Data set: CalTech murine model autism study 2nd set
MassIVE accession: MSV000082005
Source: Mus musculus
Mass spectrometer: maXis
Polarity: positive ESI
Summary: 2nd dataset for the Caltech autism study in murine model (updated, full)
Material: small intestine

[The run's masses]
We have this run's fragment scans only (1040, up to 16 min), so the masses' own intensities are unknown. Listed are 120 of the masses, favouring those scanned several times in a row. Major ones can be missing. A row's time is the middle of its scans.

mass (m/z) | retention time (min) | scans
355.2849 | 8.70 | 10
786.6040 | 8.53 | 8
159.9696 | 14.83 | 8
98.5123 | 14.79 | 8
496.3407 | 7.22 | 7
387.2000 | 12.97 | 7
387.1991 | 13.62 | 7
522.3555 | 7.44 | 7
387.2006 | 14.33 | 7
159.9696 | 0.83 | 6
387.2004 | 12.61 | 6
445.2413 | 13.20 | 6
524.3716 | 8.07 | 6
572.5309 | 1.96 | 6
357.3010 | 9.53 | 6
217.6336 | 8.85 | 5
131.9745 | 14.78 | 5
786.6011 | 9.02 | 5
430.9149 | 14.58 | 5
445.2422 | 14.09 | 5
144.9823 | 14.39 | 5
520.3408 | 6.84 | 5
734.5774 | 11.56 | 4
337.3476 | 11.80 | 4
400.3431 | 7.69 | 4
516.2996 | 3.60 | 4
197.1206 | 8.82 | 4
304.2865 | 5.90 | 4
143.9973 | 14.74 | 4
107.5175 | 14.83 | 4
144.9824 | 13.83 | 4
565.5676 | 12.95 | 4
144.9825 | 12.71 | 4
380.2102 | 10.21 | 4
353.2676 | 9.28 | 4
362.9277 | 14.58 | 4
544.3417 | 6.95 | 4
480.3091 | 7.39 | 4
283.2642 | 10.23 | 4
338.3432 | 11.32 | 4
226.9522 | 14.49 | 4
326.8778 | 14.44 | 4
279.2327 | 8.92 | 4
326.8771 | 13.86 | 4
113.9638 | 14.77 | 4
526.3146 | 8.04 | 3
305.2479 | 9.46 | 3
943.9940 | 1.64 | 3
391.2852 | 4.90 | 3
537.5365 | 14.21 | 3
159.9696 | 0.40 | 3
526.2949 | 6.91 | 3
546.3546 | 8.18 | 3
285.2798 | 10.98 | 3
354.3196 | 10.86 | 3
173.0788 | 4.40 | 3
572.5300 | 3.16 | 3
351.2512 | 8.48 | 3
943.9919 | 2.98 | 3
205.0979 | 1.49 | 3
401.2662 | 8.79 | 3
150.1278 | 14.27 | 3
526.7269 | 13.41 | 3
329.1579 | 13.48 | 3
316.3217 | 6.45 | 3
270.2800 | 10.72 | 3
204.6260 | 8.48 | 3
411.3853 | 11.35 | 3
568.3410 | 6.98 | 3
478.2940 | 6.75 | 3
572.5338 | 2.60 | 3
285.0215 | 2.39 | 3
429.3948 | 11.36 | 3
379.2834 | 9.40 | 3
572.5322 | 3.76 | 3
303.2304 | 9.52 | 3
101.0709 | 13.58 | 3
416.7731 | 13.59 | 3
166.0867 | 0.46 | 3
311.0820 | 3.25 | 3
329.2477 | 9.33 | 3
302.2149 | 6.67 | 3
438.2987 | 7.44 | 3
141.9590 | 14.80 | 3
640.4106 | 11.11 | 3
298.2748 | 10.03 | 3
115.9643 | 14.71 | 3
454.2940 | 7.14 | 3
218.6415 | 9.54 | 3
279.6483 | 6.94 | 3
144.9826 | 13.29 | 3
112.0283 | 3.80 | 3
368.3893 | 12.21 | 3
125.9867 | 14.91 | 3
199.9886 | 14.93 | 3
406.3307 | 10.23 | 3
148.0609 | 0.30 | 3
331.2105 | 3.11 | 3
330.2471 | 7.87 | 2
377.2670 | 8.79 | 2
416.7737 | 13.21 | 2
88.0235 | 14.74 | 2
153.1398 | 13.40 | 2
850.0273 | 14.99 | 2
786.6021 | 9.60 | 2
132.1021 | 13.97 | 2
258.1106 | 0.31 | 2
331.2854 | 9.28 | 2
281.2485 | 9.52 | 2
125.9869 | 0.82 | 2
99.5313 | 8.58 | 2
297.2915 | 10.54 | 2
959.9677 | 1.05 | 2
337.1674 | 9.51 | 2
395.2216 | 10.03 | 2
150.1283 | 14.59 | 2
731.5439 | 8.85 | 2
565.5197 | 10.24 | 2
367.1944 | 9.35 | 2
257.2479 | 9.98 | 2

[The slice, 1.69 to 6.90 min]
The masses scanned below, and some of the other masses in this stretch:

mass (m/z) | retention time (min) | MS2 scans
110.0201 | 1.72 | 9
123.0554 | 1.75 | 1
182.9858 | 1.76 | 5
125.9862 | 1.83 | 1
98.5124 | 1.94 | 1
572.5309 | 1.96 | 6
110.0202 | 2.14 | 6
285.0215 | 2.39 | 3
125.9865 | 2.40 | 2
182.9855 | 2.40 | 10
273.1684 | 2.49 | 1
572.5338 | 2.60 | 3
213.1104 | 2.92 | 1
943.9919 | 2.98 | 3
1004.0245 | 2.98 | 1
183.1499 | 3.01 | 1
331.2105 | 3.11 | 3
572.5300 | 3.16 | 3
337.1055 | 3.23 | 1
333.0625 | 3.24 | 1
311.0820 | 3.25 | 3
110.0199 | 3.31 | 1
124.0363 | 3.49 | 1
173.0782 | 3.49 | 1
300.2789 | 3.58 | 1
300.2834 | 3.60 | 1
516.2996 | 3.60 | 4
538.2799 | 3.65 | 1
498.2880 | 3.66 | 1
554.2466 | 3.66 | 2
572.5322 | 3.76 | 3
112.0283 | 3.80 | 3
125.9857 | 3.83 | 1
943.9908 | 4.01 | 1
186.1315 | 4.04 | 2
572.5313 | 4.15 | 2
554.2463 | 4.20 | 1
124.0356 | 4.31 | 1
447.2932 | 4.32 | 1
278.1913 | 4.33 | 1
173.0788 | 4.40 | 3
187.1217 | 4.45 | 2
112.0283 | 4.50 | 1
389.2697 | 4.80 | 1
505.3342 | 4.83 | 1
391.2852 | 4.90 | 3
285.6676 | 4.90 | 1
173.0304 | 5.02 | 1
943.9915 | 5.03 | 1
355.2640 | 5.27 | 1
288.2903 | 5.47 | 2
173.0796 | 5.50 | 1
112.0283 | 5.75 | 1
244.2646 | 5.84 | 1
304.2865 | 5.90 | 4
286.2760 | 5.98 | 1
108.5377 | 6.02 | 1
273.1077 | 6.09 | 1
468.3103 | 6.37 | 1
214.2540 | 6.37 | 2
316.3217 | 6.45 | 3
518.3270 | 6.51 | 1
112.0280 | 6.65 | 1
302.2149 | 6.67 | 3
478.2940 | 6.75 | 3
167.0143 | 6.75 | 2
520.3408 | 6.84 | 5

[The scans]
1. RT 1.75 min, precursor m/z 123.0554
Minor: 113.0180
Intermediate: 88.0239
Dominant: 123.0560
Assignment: Ion formula probably C6H7N2O+. This scan alone may not settle the call.

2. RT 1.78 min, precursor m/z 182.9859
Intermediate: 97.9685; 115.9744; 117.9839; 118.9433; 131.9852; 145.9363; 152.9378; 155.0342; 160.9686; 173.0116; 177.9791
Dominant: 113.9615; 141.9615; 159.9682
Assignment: Reads as inorganic or metal-containing ion.

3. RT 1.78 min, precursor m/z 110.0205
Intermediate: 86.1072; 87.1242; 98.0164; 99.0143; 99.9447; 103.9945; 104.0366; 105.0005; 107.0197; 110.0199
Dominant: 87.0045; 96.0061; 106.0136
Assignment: Reads as inorganic or metal-containing ion. This scan alone may not settle the call.

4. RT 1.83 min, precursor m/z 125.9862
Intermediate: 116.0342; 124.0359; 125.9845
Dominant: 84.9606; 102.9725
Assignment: Probably not a sample metabolite as such: calcium adduct ion, CaC3H4NO2+. This scan alone may not settle the call.

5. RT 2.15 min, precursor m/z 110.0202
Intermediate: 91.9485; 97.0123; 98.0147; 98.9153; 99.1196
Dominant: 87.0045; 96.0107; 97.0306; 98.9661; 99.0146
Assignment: Reads as inorganic or metal-containing ion. This scan alone may not settle the call.

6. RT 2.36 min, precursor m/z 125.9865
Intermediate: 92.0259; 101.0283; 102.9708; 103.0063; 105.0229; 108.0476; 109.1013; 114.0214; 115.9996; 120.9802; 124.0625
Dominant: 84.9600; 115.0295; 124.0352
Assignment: Probably not a sample metabolite as such: calcium adduct ion, CaC3H4NO2+. This scan alone may not settle the call.

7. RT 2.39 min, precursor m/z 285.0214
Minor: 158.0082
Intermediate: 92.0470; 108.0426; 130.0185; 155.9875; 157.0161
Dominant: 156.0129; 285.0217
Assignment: [M+H]+ of C10H9ClN4O2S; best candidate, uncertain: Sulfachloropyridazine, Nc1ccc(S(=O)(=O)Nc2ccc(Cl)nn2)cc1.
Chance of each structure for C10H9ClN4O2S [M+H]+: Sulfachloropyridazine, Nc1ccc(S(=O)(=O)Nc2ccc(Cl)nn2)cc1 0.62; not listed 0.38
Assigned peaks: 285.0217 C10H10ClN4O2S+ (precursor); 156.0129 C6H6NO2S+; 108.0426 C4H4N4+•

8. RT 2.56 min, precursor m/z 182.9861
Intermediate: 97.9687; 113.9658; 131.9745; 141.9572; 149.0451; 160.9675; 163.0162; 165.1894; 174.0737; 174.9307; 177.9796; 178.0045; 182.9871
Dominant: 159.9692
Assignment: Reads as inorganic or metal-containing ion.

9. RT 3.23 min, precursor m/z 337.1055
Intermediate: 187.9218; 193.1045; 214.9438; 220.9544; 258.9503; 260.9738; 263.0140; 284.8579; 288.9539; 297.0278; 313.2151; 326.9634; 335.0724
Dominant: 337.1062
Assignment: Composition C18H18NaO5+; not identified further. This ion alone may not settle the call.

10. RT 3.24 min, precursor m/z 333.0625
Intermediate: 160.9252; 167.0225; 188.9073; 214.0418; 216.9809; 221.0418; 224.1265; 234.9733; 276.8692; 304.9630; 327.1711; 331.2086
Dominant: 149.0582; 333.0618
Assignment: Composition C12H14N4NaO4S+; not identified further. This ion alone may not settle the call.

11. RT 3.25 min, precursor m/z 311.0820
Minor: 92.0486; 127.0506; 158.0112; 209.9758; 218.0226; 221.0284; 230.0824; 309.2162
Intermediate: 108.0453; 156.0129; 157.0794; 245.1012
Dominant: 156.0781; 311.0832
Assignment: [M+H]+ of C12H14N4O4S, probably Sulfadimethoxine, COc1cc(NS(=O)(=O)c2ccc(N)cc2)nc(OC)n1.
Chance of each structure for C12H14N4O4S [M+H]+: Sulfadimethoxine, COc1cc(NS(=O)(=O)c2ccc(N)cc2)nc(OC)n1 0.78; sulphamoprine, COc1cc(OC)nc(NS(=O)(=O)c2ccc(N)cc2)n1 0.14; Sulfadoxine, COc1ncnc(NS(=O)(=O)c2ccc(N)cc2)c1OC 0.04; not listed 0.04
Assigned peaks: 311.0832 C12H15N4O4S+ (precursor); 218.0226 C6H8N3O4S+ (piece *S(=O)(=O)Nc1cc(OC)nc(OC)n1); 156.0129 C6H6NO2S+ (piece *S(=O)(=O)c1ccc(N)cc1); 127.0506 C5H7N2O2+; 108.0453 C6H6NO+; 92.0486 C6H6N+ (piece *c1ccc(N)cc1)

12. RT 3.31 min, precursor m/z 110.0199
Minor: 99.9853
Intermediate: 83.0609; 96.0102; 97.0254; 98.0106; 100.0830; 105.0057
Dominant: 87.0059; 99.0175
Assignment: Reads as inorganic or metal-containing ion. This scan alone may not settle the call.

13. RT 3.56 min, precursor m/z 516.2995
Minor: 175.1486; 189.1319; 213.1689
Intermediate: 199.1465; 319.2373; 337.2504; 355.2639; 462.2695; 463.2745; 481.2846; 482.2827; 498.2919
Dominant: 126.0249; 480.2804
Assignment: [M+H]+ of C26H45NO7S: taurohyocholic acid, CC(CCC(=O)NCCS(=O)(=O)O)C1CCC2C3C(O)C(O)C4CC(O)CCC4(C)C3CCC12C, or an isomer much like it.
Chance of each structure for C26H45NO7S [M+H]+: taurohyocholic acid, CC(CCC(=O)NCCS(=O)(=O)O)C1CCC2C3C(O)C(O)C4CC(O)CCC4(C)C3CCC12C 0.30; CC(CCC(=O)NCCS(=O)(=O)O)C1CCC2C3CC(O)C4CC(O)CCC4(C)C3CC(O)C12C 0.07; CC(CCC(=O)NCCS(=O)(=O)O)C1CCC2C3(O)CCC4CC(O)CCC4(C)C3CC(O)C12C 0.05; not listed 0.58
Assigned peaks: 498.2919 C26H44NO6S+ loss of H2O; 480.2804 C26H42NO5S+ loss of 2 H2O; 463.2745 C23H43O7S+ loss of C3H3N; 462.2695 C26H40NO4S+ loss of 3 H2O; 355.2639 C24H35O2+; 213.1689 C13H25S+; 189.1319 C10H21OS+; 175.1486 C13H19+

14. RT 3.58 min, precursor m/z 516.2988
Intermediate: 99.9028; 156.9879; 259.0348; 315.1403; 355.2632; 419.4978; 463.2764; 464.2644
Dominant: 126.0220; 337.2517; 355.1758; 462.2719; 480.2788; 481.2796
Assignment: C26H46NO7S+; most likely C26H45NO7S as [M+H]+. No structure assigned.

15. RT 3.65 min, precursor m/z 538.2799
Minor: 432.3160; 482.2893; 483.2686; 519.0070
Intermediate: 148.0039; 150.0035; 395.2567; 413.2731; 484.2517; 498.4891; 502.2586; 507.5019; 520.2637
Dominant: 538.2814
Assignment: Elutes with scan 13, and together they fit one molecule, C26H45NO7S, as [M+H]+ there and [M+Na]+ here. The ion is then C26H45NNaO7S+.

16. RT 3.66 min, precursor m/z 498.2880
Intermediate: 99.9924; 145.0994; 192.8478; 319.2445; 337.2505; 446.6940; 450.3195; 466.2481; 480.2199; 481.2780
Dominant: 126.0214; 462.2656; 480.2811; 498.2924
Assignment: Elutes with scan 13, and the two masses fit one molecule, C26H45NO7S, as [M+H]+ there and [M+H-H2O]+ here. That would make the ion C26H44NO6S+.
Assigned peaks: 498.2924 C26H44NO6S+ (precursor); 480.2811 C26H42NO5S+ loss of H2O; 462.2656 C26H40NO4S+ loss of 2 H2O; 450.3195 C26H44NO5+ loss of OS; 126.0214 C2H8NO3S+

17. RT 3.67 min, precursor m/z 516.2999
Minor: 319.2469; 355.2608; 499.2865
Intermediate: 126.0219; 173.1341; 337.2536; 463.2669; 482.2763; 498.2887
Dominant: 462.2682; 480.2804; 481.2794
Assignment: C26H45NO7S, [M+H]+: taurohyocholic acid or an isomer (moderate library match). CC(CCC(=O)NCCS(=O)(=O)O)C1CCC2C3C(O)C(O)C4CC(O)CCC4(C)C3CCC12C.
Assigned peaks: 498.2887 C26H44NO6S+ loss of H2O; 480.2804 C26H42NO5S+ loss of 2 H2O; 462.2682 C26H40NO4S+ loss of 3 H2O; 337.2536 C24H33O+; 126.0219 C2H8NO3S+

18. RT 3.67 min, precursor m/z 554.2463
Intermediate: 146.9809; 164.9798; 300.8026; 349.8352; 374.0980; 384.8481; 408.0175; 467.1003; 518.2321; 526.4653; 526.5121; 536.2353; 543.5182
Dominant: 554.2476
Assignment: Mass differences fit H2O to 536.2353.

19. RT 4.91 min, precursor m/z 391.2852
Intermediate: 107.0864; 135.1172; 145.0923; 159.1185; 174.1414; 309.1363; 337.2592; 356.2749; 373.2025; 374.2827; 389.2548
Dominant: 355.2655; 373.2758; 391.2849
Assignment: Composition C24H39O4+; not identified further.
Assigned peaks: 391.2849 C24H39O4+ (precursor); 374.2827 C24H38O3+•; 373.2758 C24H37O3+ loss of H2O; 355.2655 C24H35O2+ loss of 2 H2O; 135.1172 C10H15+; 107.0864 C8H11+

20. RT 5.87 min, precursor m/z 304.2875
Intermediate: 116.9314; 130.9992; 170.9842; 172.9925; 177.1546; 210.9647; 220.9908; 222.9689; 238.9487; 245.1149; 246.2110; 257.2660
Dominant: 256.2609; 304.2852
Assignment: Ion formula probably C17H38NO3+. This scan alone may not settle the call.

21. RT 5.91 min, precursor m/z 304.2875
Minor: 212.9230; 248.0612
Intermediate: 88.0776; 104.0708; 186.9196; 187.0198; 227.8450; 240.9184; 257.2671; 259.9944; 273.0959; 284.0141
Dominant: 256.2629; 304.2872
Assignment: Ion formula probably C17H38NO3+. This scan alone may not settle the call.

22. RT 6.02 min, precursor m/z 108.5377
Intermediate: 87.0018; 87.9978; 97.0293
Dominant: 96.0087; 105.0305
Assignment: Unassigned.

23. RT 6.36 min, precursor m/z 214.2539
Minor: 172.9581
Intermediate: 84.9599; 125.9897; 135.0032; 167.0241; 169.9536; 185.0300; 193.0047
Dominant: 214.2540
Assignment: Ion formula probably C14H32N+.

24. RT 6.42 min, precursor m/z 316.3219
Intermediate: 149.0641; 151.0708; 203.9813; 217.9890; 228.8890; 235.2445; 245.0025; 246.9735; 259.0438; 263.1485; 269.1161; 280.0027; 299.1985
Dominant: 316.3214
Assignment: Ion formula probably C19H42NO2+. This scan alone may not settle the call.

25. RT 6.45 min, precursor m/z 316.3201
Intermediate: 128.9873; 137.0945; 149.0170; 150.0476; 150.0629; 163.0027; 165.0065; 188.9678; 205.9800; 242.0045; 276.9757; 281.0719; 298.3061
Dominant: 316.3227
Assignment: Ion formula probably C19H42NO2+. This scan alone may not settle the call.

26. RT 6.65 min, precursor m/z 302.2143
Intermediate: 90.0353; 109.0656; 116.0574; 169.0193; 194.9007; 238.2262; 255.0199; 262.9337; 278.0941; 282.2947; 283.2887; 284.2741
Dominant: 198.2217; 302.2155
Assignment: Ion formula probably C16H32NO2S+. This scan alone may not settle the call.

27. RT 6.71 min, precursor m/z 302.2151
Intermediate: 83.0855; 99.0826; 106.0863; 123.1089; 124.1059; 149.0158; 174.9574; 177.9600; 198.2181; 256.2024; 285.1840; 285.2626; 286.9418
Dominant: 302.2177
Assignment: Ion formula probably C16H32NO2S+. This scan alone may not settle the call.

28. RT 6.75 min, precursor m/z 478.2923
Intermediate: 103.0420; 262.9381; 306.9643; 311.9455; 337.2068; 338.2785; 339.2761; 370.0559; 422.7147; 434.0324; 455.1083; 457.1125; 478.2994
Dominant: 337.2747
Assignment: [M+H]+ of LPE 18:2, C23H44NO7P (rule-based lipid annotation).
Assigned peaks: 478.2994 C23H45NO7P+ (precursor); 337.2747 C21H37O3+

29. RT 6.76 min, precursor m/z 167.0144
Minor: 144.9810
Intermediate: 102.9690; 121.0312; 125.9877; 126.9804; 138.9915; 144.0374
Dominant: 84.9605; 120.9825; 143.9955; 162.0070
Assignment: Reads as inorganic or metal-containing ion.

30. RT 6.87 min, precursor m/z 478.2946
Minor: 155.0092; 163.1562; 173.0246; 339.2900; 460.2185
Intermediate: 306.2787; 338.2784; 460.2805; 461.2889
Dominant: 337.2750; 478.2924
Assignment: Lipid: LPE 18:2 (C23H44NO7P, [M+H]+).
Assigned peaks: 478.2924 C23H45NO7P+ (precursor); 460.2805 C23H43NO6P+ loss of H2O; 339.2900 C21H39O3+; 337.2750 C21H37O3+; 306.2787 C20H36NO+

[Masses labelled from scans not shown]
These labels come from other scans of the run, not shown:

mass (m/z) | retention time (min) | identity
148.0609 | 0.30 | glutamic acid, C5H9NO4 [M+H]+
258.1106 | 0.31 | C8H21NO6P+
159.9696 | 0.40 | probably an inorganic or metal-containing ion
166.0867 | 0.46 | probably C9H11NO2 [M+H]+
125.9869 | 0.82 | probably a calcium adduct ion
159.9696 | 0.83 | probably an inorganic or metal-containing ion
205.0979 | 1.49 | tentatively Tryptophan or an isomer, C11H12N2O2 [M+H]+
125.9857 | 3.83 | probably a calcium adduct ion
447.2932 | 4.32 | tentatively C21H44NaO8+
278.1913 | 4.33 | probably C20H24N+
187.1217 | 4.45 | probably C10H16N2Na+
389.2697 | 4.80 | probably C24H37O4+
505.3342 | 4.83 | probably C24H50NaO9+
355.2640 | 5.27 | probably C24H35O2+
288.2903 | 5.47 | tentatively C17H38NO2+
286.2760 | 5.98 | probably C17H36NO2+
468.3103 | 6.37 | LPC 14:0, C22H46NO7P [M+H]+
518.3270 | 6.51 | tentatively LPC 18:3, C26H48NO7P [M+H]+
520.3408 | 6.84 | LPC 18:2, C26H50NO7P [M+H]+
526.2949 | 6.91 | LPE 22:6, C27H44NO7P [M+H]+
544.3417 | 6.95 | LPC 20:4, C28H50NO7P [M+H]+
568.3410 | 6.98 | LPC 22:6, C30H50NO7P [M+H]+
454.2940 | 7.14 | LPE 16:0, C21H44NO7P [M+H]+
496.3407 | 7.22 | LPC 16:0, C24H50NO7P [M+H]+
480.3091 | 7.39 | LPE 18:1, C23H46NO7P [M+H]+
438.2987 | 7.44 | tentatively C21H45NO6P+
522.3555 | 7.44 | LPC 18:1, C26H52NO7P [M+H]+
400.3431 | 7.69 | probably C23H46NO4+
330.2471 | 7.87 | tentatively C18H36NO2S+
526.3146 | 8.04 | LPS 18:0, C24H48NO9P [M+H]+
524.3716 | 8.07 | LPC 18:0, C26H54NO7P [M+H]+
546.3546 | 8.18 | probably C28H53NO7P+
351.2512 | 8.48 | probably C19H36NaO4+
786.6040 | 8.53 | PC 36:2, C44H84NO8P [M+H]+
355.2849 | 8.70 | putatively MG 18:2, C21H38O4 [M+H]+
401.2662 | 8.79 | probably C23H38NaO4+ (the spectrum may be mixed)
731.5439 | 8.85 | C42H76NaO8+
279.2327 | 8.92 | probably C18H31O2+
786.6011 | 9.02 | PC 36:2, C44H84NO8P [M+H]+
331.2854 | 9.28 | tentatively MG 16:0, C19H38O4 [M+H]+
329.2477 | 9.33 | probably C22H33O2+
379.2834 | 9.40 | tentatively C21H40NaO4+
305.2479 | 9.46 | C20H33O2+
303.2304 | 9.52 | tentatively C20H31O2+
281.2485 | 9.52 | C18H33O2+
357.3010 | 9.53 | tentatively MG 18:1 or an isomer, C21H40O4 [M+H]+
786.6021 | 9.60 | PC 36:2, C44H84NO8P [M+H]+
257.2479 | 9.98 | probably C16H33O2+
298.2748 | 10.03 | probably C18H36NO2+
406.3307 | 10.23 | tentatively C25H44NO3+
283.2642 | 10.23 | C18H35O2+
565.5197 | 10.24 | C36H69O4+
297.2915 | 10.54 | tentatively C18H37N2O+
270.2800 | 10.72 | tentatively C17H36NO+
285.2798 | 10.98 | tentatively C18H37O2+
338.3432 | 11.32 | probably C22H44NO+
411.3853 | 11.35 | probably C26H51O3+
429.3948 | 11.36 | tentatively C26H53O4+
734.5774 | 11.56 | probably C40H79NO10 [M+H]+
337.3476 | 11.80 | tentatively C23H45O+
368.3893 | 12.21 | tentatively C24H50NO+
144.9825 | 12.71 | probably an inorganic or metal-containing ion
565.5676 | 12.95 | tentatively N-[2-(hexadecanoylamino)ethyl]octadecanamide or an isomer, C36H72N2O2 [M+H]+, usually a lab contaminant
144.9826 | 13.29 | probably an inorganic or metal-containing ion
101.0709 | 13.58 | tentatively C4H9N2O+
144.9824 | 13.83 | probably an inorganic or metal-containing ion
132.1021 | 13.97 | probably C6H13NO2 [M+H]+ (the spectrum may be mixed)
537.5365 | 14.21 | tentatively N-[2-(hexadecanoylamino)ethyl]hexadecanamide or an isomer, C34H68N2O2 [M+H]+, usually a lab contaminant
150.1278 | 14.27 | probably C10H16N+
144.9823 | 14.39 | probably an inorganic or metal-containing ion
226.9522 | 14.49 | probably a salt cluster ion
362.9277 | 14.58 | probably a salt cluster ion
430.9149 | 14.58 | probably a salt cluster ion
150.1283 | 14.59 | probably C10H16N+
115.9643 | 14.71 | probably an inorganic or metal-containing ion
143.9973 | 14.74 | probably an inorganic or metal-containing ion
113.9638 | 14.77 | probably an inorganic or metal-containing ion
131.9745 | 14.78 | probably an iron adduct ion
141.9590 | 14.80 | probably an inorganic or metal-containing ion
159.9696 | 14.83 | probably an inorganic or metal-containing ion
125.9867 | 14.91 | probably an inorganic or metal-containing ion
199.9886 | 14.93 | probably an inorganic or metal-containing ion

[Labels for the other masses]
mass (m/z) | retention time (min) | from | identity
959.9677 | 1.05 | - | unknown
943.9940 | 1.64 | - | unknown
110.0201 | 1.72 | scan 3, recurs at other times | probably an inorganic or metal-containing ion (perhaps background, or a peak's tail)
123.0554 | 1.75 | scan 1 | tentatively C6H7N2O+
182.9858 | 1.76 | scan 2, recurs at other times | probably an inorganic or metal-containing ion (perhaps background, or a peak's tail)
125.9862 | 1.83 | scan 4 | probably a calcium adduct ion
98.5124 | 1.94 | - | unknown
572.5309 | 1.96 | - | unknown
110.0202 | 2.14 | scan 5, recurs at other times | probably an inorganic or metal-containing ion (perhaps background, or a peak's tail)
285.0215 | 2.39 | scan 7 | tentatively Sulfachloropyridazine, C10H9ClN4O2S [M+H]+, often an added standard
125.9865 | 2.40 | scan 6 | probably a calcium adduct ion
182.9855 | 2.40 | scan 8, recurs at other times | probably an inorganic or metal-containing ion (perhaps background, or a peak's tail)
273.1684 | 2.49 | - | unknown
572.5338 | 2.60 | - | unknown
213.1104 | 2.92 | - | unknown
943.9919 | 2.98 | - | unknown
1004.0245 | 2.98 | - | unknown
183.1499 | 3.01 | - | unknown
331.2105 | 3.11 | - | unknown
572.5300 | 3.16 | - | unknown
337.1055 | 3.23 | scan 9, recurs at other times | probably C18H18NaO5+ (perhaps background, or a peak's tail)
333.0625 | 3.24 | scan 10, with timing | probably [M+Na]+ of the molecule that gives 311.0820 (likely Sulfadimethoxine), often an added standard
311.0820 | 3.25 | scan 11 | likely Sulfadimethoxine, C12H14N4O4S [M+H]+, often an added standard
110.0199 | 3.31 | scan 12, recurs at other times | probably an inorganic or metal-containing ion (perhaps background, or a peak's tail)
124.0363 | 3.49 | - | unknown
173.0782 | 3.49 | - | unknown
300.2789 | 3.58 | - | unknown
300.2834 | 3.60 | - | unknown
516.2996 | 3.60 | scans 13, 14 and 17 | taurohyocholic acid or an isomer, C26H45NO7S [M+H]+
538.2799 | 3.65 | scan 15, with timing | probably [M+Na]+ of the molecule that gives 516.2996 (taurohyocholic acid or an isomer)
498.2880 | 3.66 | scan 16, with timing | probably [M+H-H2O]+ of the molecule that gives 516.2996 (taurohyocholic acid or an isomer)
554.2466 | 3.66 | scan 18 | unknown
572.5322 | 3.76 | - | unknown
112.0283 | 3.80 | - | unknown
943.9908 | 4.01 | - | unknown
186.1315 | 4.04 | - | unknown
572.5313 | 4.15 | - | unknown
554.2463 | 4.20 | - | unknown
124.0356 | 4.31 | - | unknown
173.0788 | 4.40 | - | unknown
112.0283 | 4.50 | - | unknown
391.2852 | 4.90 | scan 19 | C24H39O4+
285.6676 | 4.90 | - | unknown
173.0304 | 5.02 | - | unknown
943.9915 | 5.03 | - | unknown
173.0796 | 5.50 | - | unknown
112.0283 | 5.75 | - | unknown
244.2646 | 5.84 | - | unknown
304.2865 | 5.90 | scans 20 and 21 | tentatively C17H38NO3+
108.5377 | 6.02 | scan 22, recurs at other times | unknown (perhaps background, or a peak's tail)
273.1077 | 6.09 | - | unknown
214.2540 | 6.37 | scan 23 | tentatively C14H32N+
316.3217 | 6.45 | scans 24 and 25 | tentatively C19H42NO2+
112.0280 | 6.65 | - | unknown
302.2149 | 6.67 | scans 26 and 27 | tentatively C16H32NO2S+
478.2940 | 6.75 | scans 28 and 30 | LPE 18:2, C23H44NO7P [M+H]+
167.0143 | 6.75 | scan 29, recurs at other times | probably an inorganic or metal-containing ion (perhaps background, or a peak's tail)
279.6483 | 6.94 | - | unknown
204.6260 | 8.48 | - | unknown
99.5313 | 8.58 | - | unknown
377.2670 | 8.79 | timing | probably [M+Na]+ of the molecule that gives 355.2849 (putatively MG 18:2)
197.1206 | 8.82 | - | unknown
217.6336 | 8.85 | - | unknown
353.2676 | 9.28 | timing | probably [M+Na]+ of the molecule that gives 331.2854 (tentatively MG 16:0)
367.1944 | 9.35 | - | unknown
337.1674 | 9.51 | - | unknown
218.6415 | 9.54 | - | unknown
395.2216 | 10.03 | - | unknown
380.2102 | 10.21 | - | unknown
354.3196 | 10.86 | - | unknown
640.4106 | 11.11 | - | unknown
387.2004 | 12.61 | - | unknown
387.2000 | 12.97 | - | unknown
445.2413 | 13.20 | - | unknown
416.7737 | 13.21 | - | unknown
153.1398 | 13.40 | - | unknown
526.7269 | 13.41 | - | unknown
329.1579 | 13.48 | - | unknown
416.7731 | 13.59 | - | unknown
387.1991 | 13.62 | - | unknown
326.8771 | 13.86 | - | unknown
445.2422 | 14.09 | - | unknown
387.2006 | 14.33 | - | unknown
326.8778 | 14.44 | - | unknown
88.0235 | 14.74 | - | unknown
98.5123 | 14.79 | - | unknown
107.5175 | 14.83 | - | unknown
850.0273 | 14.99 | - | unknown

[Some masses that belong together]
- At 3.25 min, 2 masses probably come from one molecule, likely Sulfadimethoxine (C12H14N4O4S), often an added standard: 311.0820 [M+H]+ and 333.0625 [M+Na]+.
- At 3.60 min, 3 masses probably come from one molecule, taurohyocholic acid or an isomer (C26H45NO7S): 516.2996 [M+H]+, 538.2799 [M+Na]+ and 498.2880 [M+H-H2O]+.
- At 8.70 min, 2 masses probably come from one molecule, putatively MG 18:2 (C21H38O4): 355.2849 [M+H]+ and 377.2670 [M+Na]+.
- At 9.28 min, 2 masses probably come from one molecule, tentatively MG 16:0 (C19H38O4): 331.2854 [M+H]+ and 353.2676 [M+Na]+.